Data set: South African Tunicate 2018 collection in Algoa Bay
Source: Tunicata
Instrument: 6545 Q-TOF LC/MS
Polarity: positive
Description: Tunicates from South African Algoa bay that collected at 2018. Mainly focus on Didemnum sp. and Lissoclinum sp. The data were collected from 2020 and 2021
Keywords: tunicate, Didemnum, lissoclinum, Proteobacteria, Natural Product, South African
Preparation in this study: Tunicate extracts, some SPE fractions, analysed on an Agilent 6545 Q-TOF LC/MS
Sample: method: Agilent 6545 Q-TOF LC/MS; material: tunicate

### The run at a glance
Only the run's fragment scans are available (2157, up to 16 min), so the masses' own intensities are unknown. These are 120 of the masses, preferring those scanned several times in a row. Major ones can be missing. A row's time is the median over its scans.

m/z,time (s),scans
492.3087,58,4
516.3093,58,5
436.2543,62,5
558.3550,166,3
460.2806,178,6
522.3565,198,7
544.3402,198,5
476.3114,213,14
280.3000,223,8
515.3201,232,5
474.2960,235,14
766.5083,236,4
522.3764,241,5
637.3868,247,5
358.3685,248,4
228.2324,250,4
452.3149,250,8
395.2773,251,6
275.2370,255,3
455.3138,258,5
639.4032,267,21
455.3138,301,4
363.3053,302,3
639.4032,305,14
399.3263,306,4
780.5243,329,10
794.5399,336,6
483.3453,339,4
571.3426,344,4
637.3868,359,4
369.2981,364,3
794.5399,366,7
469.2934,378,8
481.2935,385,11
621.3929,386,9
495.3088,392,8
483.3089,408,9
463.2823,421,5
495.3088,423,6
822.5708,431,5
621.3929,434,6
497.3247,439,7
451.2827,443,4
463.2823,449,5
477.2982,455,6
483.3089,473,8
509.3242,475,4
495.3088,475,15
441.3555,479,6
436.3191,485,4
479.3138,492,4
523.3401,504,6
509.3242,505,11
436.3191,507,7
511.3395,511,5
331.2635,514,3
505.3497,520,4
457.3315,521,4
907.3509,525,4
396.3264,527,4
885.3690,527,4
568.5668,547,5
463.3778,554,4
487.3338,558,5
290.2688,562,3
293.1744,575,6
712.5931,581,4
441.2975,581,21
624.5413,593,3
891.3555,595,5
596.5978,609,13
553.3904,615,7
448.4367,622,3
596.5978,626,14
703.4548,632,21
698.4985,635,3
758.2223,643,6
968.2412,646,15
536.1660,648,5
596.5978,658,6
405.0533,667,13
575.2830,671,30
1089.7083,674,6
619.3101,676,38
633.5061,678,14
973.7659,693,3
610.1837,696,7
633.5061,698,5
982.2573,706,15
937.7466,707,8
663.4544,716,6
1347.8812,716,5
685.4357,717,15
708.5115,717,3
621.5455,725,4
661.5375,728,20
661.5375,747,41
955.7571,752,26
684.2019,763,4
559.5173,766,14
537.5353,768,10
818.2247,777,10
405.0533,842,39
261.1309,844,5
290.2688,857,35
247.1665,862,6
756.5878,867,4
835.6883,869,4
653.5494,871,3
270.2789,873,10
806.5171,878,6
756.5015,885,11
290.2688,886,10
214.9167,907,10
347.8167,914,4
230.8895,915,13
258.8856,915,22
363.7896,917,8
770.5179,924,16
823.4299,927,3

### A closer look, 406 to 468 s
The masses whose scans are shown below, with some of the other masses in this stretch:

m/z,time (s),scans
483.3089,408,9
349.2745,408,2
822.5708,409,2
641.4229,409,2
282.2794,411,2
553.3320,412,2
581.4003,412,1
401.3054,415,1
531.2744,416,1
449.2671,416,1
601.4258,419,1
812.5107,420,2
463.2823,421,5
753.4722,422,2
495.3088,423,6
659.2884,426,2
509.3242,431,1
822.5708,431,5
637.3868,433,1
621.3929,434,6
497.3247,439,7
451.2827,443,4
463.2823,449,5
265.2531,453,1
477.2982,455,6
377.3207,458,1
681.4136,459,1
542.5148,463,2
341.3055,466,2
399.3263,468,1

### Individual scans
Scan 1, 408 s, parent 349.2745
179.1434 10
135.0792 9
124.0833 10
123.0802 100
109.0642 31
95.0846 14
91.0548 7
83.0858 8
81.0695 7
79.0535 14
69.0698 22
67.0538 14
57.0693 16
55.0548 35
Ion C22H37O3+, likely [M+H]+ of C22H36O3; structure open. Estimated probability 0.94.
Peaks: 179.1434 = C12H19O+; 135.0792 = C9H11O+; 123.0802 = C8H11O+; 109.0642 = C7H9O+; 95.0846 = C7H11+; 91.0548 = C7H7+; 83.0858 = C6H11+; 81.0695 = C6H9+; 79.0535 = C6H7+; 69.0698 = C5H9+; 67.0538 = C5H7+; 57.0693 = C4H9+; 55.0548 = C4H7+

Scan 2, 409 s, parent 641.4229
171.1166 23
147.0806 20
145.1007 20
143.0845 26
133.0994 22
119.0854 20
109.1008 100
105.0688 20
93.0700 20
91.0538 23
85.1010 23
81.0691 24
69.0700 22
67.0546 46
Tentative composition C42H57O5+. A better scan would help confirm this. Estimated probability 0.63.
Peaks: 171.1166 = C13H15+; 147.0806 = C10H11O+; 145.1007 = C11H13+; 143.0845 = C11H11+; 119.0854 = C9H11+; 109.1008 = C8H13+; 105.0688 = C8H9+; 93.0700 = C7H9+; 91.0538 = C7H7+; 85.1010 = C6H13+; 81.0691 = C6H9+; 69.0700 = C5H9+; 67.0546 = C5H7+

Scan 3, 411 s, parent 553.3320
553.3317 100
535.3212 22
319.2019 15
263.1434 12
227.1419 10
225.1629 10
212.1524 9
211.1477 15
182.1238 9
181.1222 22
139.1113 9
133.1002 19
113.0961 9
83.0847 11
Formula candidates: C29H49N2O6S+, score 0.11. Neutral losses: H2O to 535.3212. Low-mass fragments fit 133.1002 C10H13+, 113.0961 C7H13O+, 83.0847 C6H11+.

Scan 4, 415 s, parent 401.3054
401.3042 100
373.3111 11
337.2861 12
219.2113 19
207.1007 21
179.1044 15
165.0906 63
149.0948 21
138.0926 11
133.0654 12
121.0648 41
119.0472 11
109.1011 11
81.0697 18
The ion is C26H41O3+. Estimated probability 0.98.
Peaks: 401.3042 = C26H41O3+ precursor; 373.3111 = C25H41O2+; 219.2113 = C16H27+; 207.1007 = C12H15O3+; 165.0906 = C10H13O2+; 149.0948 = C10H13O+; 121.0648 = C8H9O+; 109.1011 = C8H13+; 81.0697 = C6H9+

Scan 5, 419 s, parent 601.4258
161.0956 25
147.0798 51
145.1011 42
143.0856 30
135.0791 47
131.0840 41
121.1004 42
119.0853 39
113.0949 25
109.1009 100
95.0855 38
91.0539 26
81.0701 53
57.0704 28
Tentative composition C40H57O4+. Estimated probability 0.63.
Peaks: 161.0956 = C11H13O+; 147.0798 = C10H11O+; 145.1011 = C11H13+; 143.0856 = C11H11+; 135.0791 = C9H11O+; 121.1004 = C9H13+; 119.0853 = C9H11+; 113.0949 = C7H13O+; 109.1009 = C8H13+; 95.0855 = C7H11+; 91.0539 = C7H7+; 81.0701 = C6H9+; 57.0704 = C4H9+

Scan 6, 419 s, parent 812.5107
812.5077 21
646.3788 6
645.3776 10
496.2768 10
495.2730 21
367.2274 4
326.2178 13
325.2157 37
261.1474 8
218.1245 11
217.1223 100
Tentatively CC(C)(C)c1cc(C(C)(CC(=O)OCCOC(=O)CC(C)(c2ccc(O)c(C(C)(C)C)c2)c2ccc(O)c(C(C)(C)C)c2)c2ccc(O)c(C(C)(C)C)c2)ccc1O (C50H66O8, [M+NH4]+). Estimated probability 0.67. Class: Benzene and substituted derivatives.
Possible structures for C50H66O8 [M+NH4]+ (probability): CC(C)(C)c1cc(C(C)(CC(=O)OCCOC(=O)CC(C)(c2ccc(O)c(C(C)(C)C)c2)c2ccc(O)c(C(C)(C)C)c2)c2ccc(O)c(C(C)(C)C)c2)ccc1O 0.67; not listed 0.33
Peaks: 812.5077 = C50H70NO8+ precursor; 645.3776 = C40H53O7+; 495.2730 = C30H39O6+; 367.2274 = C24H31O3+; 325.2157 = C22H29O2+; 261.1474 = C16H21O3+; 217.1223 = C14H17O2+

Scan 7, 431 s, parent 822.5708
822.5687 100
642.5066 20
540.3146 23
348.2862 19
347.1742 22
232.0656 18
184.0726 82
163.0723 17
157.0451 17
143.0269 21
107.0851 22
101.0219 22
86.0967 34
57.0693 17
Neutral losses: C6H12O6 to 642.5066. Low-mass fragments fit 107.0851 C8H11+, 86.0967 C5H12N+, 57.0693 C4H9+.

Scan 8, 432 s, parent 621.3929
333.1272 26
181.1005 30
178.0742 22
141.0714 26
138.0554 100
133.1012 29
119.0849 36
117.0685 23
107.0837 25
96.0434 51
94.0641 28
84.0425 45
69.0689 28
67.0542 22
Low-mass fragments fit 138.0554 C7H8NO2+, 133.1012 C10H13+, 119.0849 C9H11+, 94.0641 C6H8N+, 69.0689 C5H9+, 67.0542 C5H7+.

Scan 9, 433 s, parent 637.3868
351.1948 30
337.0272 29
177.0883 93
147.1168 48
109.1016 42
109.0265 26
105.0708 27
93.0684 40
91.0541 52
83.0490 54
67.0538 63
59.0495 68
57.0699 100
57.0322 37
Low-mass fragments fit 147.1168 C11H15+, 109.1016 C8H13+, 91.0541 C7H7+, 83.0490 C5H7O+, 67.0538 C5H7+, 59.0495 C3H7O+, 57.0699 C4H9+.

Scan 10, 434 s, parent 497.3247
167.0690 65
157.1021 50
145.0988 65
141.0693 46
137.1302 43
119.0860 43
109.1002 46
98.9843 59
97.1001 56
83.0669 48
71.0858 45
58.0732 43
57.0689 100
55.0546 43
Ion C29H46NaO5+, likely [M+Na]+ of C29H46O5; structure open. A better scan would help confirm this. Estimated probability 0.70.
Peaks: 167.0690 = C9H11O3+; 141.0693 = C11H9+; 119.0860 = C9H11+; 109.1002 = C8H13+; 97.1001 = C7H13+; 71.0858 = C5H11+; 57.0689 = C4H9+; 55.0546 = C4H7+

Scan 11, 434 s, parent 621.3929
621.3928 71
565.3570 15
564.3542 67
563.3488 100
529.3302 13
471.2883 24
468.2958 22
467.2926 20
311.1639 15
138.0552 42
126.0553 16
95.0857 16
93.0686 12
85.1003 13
Low-mass fragments fit 138.0552 C7H8NO2+, 126.0553 C6H8NO2+, 95.0857 C7H11+, 85.1003 C6H13+.

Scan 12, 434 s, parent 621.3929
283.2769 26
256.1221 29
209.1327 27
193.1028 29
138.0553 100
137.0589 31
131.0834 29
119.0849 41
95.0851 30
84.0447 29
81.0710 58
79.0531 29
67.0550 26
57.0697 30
Low-mass fragments fit 138.0553 C7H8NO2+, 119.0849 C9H11+, 95.0851 C7H11+, 84.0447 C4H6NO+, 57.0697 C4H9+.

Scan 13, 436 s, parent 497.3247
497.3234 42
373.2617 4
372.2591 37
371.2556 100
Ion C29H46NaO5+, likely [M+Na]+ of C29H46O5; structure open. Estimated probability 0.75.

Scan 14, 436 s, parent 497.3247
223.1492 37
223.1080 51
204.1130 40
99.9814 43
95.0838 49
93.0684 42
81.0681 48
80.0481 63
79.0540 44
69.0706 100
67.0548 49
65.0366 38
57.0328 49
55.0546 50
Ion C29H46NaO5+, likely [M+Na]+ of C29H46O5; structure open. A better scan would help confirm this. Estimated probability 0.70.
Peaks: 223.1080 = C14H16NaO+; 204.1130 = C13H16O2+•; 79.0540 = C6H7+; 69.0706 = C5H9+; 67.0548 = C5H7+; 57.0328 = C3H5O+; 55.0546 = C4H7+

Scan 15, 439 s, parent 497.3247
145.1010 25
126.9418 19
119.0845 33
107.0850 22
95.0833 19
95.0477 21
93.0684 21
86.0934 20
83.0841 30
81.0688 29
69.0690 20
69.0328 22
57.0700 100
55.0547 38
Low-mass fragments fit 145.1010 C11H13+, 119.0845 C9H11+, 107.0850 C8H11+, 81.0688 C6H9+, 69.0690 C5H9+, 57.0700 C4H9+, 55.0547 C4H7+.

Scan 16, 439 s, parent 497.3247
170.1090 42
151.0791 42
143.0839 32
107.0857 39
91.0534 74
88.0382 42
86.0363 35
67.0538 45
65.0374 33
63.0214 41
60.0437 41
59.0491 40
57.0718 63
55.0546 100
Low-mass fragments fit 107.0857 C8H11+, 91.0534 C7H7+, 88.0382 C3H6NO2+, 67.0538 C5H7+, 60.0437 C2H6NO+, 59.0491 C3H7O+, 55.0546 C4H7+.

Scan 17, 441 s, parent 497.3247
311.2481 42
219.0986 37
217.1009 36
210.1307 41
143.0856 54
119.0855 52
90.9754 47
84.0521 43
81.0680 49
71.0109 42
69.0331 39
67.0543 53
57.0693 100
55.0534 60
Ion C29H46NaO5+, likely [M+Na]+ of C29H46O5; structure open. A better scan would help confirm this. Estimated probability 0.70.
Peaks: 219.0986 = C11H16NaO3+; 217.1009 = C17H13+; 143.0856 = C11H11+; 119.0855 = C9H11+; 71.0109 = CH4NaO2+; 69.0331 = C4H5O+; 67.0543 = C5H7+; 57.0693 = C4H9+; 55.0534 = C4H7+

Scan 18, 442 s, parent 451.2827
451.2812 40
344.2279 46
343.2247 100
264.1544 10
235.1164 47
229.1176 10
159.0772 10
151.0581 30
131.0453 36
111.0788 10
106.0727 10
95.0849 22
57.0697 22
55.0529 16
Low-mass fragments fit 95.0849 C7H11+, 57.0697 C4H9+.

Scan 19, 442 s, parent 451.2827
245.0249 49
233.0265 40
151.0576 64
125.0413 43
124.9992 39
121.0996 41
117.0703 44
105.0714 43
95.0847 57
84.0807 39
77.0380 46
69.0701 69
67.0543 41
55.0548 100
Low-mass fragments fit 117.0703 C9H9+, 95.0847 C7H11+, 84.0807 C5H10N+, 77.0380 C6H5+, 69.0701 C5H9+, 67.0543 C5H7+, 55.0548 C4H7+.

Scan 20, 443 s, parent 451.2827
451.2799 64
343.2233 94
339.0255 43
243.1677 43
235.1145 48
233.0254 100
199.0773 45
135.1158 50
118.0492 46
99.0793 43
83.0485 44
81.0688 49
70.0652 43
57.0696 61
Low-mass fragments fit 135.1158 C10H15+, 118.0492 C4H8NO3+, 81.0688 C6H9+, 70.0652 C4H8N+, 57.0696 C4H9+.

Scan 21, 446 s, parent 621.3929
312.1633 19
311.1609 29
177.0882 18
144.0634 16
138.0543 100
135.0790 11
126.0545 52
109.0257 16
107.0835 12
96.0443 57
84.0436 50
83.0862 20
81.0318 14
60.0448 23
Low-mass fragments fit 96.0443 C5H6NO+, 84.0436 C4H6NO+, 83.0862 C6H11+, 60.0448 C2H6NO+.

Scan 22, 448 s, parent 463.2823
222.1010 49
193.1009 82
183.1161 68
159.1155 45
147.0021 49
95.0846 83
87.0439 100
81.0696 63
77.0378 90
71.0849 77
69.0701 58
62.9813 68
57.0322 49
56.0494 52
Low-mass fragments fit 159.1155 C12H15+, 95.0846 C7H11+, 87.0439 C4H7O2+, 81.0696 C6H9+, 77.0378 C6H5+, 71.0849 C5H11+, 69.0701 C5H9+, 56.0494 C3H6N+.

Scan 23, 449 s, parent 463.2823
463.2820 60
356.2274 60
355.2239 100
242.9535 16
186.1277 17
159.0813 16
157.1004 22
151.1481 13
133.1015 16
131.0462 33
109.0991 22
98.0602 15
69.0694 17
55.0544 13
Tentative composition C28H40NaO4+. Estimated probability 0.70.
Possible structures for C28H40O4 [M+Na]+ (probability): Jiangxienone, CC(C)C(C)C=CC(C)C1CCC2C(=CC(=O)OC3(C)CCC=CC3=O)C(=O)CCC21C 0.38; CC(C)C(C)CCC(C)C1C=CC2C(=CC(=O)OC3(C)CCC=CC3=O)C(=O)CCC21C (in silico) 0.05; not listed 0.57
Peaks: 463.2820 = C28H40NaO4+ precursor; 157.1004 = C12H13+; 151.1481 = C11H19+; 133.1015 = C10H13+; 131.0462 = C7H8NaO+; 69.0694 = C5H9+; 55.0544 = C4H7+

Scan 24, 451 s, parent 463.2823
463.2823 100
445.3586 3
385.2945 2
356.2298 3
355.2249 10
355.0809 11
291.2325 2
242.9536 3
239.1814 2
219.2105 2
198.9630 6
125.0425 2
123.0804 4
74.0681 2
Ion C28H40NaO4+, likely [M+Na]+ of C28H40O4; structure open.

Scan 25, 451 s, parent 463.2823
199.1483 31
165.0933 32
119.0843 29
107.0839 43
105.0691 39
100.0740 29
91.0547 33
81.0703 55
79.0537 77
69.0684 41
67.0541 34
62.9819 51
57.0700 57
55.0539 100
Low-mass fragments fit 119.0843 C9H11+, 105.0691 C8H9+, 91.0547 C7H7+, 81.0703 C6H9+, 79.0537 C6H7+, 67.0541 C5H7+, 57.0700 C4H9+, 55.0539 C4H7+.

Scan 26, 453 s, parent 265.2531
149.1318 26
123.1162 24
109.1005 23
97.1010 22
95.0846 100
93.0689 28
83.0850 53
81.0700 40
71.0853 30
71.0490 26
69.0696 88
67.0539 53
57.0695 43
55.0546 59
The ion is C18H33O+. Estimated probability 1.00.
Peaks: 149.1318 = C11H17+; 123.1162 = C9H15+; 109.1005 = C8H13+; 97.1010 = C7H13+; 95.0846 = C7H11+; 93.0689 = C7H9+; 83.0850 = C6H11+; 81.0700 = C6H9+; 71.0853 = C5H11+; 71.0490 = C4H7O+; 69.0696 = C5H9+; 67.0539 = C5H7+; 57.0695 = C4H9+; 55.0546 = C4H7+

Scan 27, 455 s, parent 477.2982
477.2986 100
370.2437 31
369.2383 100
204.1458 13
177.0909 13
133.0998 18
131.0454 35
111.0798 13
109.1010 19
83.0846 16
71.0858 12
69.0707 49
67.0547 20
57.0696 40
Ion C29H42NaO4+, likely [M+Na]+ of C29H42O4; structure open. A better scan would help confirm this. Estimated probability 0.90.
Peaks: 477.2986 = C29H42NaO4+ precursor; 369.2383 = C22H34NaO3+; 177.0909 = C11H13O2+; 133.0998 = C10H13+; 111.0798 = C7H11O+; 109.1010 = C8H13+; 83.0846 = C6H11+; 71.0858 = C5H11+; 67.0547 = C5H7+; 57.0696 = C4H9+

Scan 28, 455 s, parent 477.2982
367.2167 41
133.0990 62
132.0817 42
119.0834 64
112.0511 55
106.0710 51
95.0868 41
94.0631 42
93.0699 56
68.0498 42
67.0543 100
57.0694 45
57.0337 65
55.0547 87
Tentative composition C30H38N4Na+. Estimated probability 0.55.
Possible structures for C30H38N4 [M+Na]+ (probability): quindecamine, Cc1cc(NCCCCCCCCCCNc2cc(C)nc3ccccc23)c2ccccc2n1 0.49; not listed 0.51
Peaks: 367.2167 = C26H27N2+; 94.0631 = C4H9NNa+; 93.0699 = C7H9+; 68.0498 = C4H6N+; 67.0543 = C5H7+; 57.0694 = C4H9+; 55.0547 = C4H7+

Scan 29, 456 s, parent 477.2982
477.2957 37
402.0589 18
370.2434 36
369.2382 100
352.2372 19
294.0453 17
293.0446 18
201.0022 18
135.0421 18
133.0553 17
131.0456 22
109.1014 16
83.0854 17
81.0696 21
Ion C29H42NaO4+, likely [M+Na]+ of C29H42O4; structure open. A better scan would help confirm this. Estimated probability 0.90.
Peaks: 477.2957 = C29H42NaO4+ precursor; 369.2382 = C22H34NaO3+; 135.0421 = C6H8NaO2+; 131.0456 = C7H8NaO+; 109.1014 = C8H13+; 83.0854 = C6H11+; 81.0696 = C6H9+

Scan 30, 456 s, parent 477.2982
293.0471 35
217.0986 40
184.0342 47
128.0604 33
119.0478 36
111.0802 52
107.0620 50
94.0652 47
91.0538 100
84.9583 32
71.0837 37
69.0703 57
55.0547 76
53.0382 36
The ion is C29H42NaO4+. A better scan would help confirm this.

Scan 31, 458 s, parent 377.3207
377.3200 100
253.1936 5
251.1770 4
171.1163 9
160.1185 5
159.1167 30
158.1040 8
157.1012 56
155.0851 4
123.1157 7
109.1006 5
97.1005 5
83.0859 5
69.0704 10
The ion is C28H41+. Estimated probability 0.99.
Possible structures for C28H44O2 [M+H-2H2O]+ (probability): CC1=C(C=CC2=CCCC3(C)C2CCC3C(C)C=CC(C)C(C)C)CC(O)CC1O 0.06; CC(C)C(C)C=CC(C)C1CCC2C3=C(CCC21C)C1(C)CCC(O)CC1(O)C=C3 (in silico) 0.05; not listed 0.89
Peaks: 377.3200 = C28H41+ precursor; 253.1936 = C19H25+; 171.1163 = C13H15+; 159.1167 = C12H15+; 157.1012 = C12H13+; 155.0851 = C12H11+; 123.1157 = C9H15+; 109.1006 = C8H13+; 97.1005 = C7H13+; 83.0859 = C6H11+; 69.0704 = C5H9+

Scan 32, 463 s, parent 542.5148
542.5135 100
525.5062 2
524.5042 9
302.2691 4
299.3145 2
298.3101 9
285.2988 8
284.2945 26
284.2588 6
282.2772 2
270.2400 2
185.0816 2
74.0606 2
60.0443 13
Ion C33H68NO4+, likely [M+H]+ of C33H67NO4; structure open. Estimated probability 0.81.
Peaks: 542.5135 = C33H68NO4+ precursor; 524.5042 = C33H66NO3+; 302.2691 = C17H36NO3+; 298.3101 = C19H40NO+; 284.2945 = C18H38NO+; 284.2588 = C17H34NO2+; 282.2772 = C18H36NO+; 74.0606 = C3H8NO+; 60.0443 = C2H6NO+

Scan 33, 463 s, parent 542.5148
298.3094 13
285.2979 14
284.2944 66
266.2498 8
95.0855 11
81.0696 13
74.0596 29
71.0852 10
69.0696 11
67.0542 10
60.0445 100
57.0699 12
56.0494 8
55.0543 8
Tentatively the lipid Cer 33:0;O3 (C33H67NO4, [M+H]+). Estimated probability 0.58.
Peaks: 298.3094 = C19H40NO+; 284.2944 = C18H38NO+; 95.0855 = C7H11+; 81.0696 = C6H9+; 74.0596 = C3H8NO+; 71.0852 = C5H11+; 69.0696 = C5H9+; 67.0542 = C5H7+; 60.0445 = C2H6NO+; 57.0699 = C4H9+; 56.0494 = C3H6N+; 55.0543 = C4H7+

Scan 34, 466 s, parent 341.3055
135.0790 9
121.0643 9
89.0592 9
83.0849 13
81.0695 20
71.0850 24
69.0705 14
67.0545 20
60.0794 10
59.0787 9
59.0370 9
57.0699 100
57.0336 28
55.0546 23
Tentatively the lipid MG 18:0 (C21H42O4, [M+H-H2O]+). Estimated probability 0.54.
Peaks: 121.0643 = C8H9O+; 83.0849 = C6H11+; 81.0695 = C6H9+; 71.0850 = C5H11+; 69.0705 = C5H9+; 67.0545 = C5H7+; 57.0699 = C4H9+; 57.0336 = C3H5O+; 55.0546 = C4H7+

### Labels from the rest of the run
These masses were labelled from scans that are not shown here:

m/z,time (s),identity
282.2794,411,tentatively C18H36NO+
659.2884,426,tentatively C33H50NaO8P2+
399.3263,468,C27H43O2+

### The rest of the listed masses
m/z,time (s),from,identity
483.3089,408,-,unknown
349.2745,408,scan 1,probably C22H36O3 [M+H]+
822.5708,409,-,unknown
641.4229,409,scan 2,tentatively C42H57O5+
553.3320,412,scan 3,unknown
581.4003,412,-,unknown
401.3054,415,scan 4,C26H41O3+
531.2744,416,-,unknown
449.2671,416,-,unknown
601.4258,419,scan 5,tentatively C40H57O4+
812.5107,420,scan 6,"tentatively CC(C)(C)c1cc(C(C)(CC(=O)OCCOC(=O)CC(C)(c2ccc(O)c(C(C)(C)C)c2)c2ccc(O)c(C(C)(C)C)c2)c2ccc(O)c(C(C)(C)C)c2)ccc1O, C50H66O8 [M+NH4]+, usually a lab contaminant"
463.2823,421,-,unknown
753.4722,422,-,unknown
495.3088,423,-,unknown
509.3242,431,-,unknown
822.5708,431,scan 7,unknown
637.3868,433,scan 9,unknown
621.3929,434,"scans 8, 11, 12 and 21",unknown
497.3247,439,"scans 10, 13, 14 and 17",probably C29H46O5 [M+Na]+
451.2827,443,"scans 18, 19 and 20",unknown
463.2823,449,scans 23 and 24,probably C28H40O4 [M+Na]+
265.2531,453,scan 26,C18H33O+
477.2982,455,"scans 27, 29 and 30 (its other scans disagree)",probably C29H42O4 [M+Na]+
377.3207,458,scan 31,C28H41+
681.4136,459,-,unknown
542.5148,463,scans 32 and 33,"tentatively Cer 33:0;O3, C33H67NO4 [M+H]+"
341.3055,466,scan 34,"tentatively MG 18:0, C21H42O4 [M+H-H2O]+"